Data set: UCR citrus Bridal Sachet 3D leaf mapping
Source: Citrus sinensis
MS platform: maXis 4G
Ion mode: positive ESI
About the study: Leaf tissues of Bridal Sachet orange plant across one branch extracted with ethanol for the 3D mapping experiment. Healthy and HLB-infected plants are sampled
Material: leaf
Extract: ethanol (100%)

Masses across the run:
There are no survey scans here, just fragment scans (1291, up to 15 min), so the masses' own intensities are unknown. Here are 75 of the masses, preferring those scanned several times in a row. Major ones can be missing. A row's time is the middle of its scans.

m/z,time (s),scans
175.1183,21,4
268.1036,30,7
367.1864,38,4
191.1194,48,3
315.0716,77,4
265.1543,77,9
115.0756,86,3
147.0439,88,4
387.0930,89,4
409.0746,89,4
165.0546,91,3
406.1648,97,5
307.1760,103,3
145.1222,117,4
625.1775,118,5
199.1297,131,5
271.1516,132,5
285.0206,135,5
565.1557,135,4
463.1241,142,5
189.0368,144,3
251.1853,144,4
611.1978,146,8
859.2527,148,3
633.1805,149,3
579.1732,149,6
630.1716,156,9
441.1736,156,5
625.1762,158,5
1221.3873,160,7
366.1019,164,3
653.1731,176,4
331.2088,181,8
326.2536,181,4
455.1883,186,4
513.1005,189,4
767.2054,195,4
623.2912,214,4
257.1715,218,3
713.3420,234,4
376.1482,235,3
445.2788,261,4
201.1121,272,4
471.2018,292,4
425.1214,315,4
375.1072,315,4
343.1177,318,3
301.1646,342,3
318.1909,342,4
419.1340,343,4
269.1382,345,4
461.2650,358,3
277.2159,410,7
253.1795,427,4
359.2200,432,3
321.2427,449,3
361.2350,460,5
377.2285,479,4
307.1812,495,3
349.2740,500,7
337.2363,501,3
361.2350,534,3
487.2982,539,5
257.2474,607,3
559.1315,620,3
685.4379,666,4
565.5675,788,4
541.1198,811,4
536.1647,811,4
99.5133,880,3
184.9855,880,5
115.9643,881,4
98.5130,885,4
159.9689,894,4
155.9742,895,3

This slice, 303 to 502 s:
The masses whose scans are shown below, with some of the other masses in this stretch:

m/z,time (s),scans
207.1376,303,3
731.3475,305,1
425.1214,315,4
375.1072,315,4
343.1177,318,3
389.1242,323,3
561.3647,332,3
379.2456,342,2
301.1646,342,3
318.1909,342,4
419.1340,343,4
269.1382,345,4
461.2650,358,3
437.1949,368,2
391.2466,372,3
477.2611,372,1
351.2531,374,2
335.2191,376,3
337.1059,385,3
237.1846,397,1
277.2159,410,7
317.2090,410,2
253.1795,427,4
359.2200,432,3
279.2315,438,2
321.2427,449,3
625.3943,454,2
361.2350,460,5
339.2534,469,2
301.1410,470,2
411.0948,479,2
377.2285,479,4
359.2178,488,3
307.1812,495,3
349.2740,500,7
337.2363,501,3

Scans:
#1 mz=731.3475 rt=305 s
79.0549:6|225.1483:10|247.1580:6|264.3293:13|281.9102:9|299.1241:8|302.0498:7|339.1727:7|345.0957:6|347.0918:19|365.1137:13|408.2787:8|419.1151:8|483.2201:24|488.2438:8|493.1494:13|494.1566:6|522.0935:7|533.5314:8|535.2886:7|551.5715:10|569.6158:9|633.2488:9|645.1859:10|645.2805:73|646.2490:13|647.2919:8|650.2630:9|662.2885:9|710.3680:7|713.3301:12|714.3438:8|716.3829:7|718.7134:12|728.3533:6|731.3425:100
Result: Losses from the precursor: H2O to 713.3301.

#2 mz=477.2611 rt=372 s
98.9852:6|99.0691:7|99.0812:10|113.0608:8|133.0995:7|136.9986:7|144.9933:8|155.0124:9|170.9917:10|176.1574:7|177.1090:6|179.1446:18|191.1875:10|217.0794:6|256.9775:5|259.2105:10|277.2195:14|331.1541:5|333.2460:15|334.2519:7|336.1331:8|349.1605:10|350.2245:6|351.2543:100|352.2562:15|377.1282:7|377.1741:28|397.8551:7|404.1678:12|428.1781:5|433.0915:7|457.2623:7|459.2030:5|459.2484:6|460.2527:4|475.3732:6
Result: Unknown.

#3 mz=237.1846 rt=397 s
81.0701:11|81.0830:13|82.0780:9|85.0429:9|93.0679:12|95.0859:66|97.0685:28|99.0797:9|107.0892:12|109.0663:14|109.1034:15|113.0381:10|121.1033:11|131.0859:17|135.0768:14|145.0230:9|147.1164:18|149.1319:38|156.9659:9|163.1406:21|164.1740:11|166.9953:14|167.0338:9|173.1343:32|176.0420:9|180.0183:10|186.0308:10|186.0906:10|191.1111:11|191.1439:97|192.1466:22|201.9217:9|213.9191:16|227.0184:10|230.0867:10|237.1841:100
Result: The ion is C15H25O2+.

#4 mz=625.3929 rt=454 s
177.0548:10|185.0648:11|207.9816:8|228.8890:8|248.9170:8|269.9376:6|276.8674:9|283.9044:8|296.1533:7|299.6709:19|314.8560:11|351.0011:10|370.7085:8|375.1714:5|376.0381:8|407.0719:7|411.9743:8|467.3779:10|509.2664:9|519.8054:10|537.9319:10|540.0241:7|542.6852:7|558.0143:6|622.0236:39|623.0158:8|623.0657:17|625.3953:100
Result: The ion is C32H58NaO10+. Another ion of the same compound would help confirm this.

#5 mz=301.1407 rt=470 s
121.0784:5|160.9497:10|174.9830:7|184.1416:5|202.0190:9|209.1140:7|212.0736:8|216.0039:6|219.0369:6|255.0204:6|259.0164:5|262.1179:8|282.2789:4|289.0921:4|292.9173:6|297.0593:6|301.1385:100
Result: Best ion formula, uncertain: C16H22NaO4+. A better scan would help confirm this.

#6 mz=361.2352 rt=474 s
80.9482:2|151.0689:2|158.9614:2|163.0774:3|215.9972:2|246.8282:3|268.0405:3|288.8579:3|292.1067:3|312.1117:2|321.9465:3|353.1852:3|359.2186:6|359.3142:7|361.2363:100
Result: Best ion formula, uncertain: C20H34NaO4+. A better scan would help confirm this.

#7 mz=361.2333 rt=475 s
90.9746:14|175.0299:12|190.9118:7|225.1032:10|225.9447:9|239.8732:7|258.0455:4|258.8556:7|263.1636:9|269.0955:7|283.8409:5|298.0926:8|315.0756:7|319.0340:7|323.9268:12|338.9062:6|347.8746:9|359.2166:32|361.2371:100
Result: Best ion formula, uncertain: C20H34NaO4+. A better scan would help confirm this.

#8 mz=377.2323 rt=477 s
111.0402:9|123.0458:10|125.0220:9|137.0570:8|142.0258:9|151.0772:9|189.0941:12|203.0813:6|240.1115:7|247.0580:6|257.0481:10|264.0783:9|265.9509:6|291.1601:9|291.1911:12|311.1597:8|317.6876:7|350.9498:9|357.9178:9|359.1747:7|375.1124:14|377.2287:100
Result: Best ion formula, uncertain: C20H34NaO5+. A better scan would help confirm this.

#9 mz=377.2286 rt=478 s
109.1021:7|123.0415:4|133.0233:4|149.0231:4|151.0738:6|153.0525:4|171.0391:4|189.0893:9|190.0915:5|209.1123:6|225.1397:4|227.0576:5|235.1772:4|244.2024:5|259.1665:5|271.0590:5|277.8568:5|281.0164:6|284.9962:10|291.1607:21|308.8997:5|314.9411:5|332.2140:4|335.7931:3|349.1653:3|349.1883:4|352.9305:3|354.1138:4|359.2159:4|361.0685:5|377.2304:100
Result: The ion is C20H34NaO5+. A better scan would help confirm this.

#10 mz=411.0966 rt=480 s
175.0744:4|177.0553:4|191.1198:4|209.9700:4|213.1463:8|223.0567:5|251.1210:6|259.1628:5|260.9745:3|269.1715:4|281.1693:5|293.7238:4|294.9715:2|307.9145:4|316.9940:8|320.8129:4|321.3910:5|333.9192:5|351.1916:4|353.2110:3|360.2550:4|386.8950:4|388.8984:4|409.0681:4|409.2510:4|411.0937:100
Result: Best ion formula, uncertain: C20H15F3N2NaO3+. Another ion of the same compound would help confirm this.

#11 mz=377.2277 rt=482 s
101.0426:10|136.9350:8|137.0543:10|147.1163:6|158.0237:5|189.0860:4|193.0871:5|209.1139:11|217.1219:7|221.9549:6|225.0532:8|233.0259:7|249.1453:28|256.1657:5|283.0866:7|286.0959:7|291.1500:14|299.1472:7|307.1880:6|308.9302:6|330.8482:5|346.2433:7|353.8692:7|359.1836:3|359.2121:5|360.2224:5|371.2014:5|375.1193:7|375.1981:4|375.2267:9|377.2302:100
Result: The ion is C20H34NaO5+. A better scan would help confirm this.

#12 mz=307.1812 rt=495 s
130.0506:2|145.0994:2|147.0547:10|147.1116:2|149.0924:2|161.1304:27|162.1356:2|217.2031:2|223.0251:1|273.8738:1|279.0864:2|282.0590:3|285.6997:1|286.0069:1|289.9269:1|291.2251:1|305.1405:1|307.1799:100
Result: The ion is C20H23N2O+. A better scan would help confirm this.
Assigned peaks:
- 145.0994: C11H13+
- 147.0547: C8H7N2O+
- 161.1304: C12H17+
- 307.1799: C20H23N2O+ (precursor)

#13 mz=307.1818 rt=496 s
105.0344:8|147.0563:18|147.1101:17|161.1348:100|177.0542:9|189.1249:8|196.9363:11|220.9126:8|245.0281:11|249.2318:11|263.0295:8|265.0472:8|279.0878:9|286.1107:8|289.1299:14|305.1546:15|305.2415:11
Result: Best ion formula, uncertain: C20H23N2O+.

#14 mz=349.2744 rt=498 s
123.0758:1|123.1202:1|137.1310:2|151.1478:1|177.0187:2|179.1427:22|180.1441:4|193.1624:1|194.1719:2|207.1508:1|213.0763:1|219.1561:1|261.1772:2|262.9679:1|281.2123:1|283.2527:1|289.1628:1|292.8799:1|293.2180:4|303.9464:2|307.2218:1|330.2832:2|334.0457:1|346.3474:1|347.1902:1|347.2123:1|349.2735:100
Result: Best ion formula, uncertain: C22H37O3+.
Assigned peaks:
- 137.1310: C10H17+
- 151.1478: C11H19+
- 179.1427: C12H19O+
- 281.2123: C17H29O3+ (C5H8 lost)
- 349.2735: C22H37O3+ (precursor)
Possible structures for C22H36O3 [M+H]+ (probability):
- 12,15-Epoxy-13,14-dimethyleicosa-10,12,14-trienoic acid, CCCCCc1oc(C=CCCCCCCCCC(=O)O)c(C)c1C 0.22
- C=CC(=O)CCC1(C)C(C)CCC(C)(C)C1(C)CCOC(=O)C(=C)C 0.03
- not listed 0.75

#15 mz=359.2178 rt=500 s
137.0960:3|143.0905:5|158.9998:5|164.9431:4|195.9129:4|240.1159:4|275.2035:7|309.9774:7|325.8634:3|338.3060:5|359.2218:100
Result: Best ion formula, uncertain: C20H32NaO4+. A better scan would help confirm this.

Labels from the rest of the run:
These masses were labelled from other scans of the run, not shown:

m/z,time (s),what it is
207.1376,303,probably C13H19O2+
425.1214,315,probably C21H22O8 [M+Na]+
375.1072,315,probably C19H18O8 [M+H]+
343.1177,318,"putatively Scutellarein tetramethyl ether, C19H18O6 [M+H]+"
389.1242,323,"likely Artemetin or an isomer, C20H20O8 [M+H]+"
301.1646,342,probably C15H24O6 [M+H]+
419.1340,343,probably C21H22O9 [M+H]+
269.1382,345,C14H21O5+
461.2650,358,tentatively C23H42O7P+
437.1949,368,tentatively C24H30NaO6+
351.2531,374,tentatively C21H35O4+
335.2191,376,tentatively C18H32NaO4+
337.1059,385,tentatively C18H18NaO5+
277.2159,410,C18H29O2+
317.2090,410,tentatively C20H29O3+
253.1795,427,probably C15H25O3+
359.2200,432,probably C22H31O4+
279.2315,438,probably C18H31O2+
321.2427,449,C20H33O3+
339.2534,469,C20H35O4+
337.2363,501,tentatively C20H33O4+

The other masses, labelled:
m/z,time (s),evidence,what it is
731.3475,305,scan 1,not assigned
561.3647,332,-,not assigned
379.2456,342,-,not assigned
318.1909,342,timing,probably [M+NH4]+ of the molecule that gives 301.1646 (C15H24O6)
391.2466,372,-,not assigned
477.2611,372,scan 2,not assigned
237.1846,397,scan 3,probably C15H25O2+
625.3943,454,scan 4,probably C32H58NaO10+
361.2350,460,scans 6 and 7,tentatively C20H34NaO4+
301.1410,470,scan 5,tentatively C16H22NaO4+
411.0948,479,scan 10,tentatively C20H15F3N2NaO3+
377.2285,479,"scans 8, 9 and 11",tentatively C20H34NaO5+
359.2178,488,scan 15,tentatively C20H32NaO4+
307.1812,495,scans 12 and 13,probably C20H23N2O+
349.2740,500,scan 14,tentatively C22H37O3+

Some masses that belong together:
- At 342 s, 2 masses probably come from one molecule, C15H24O6: 301.1646 [M+H]+ and 318.1909 [M+NH4]+.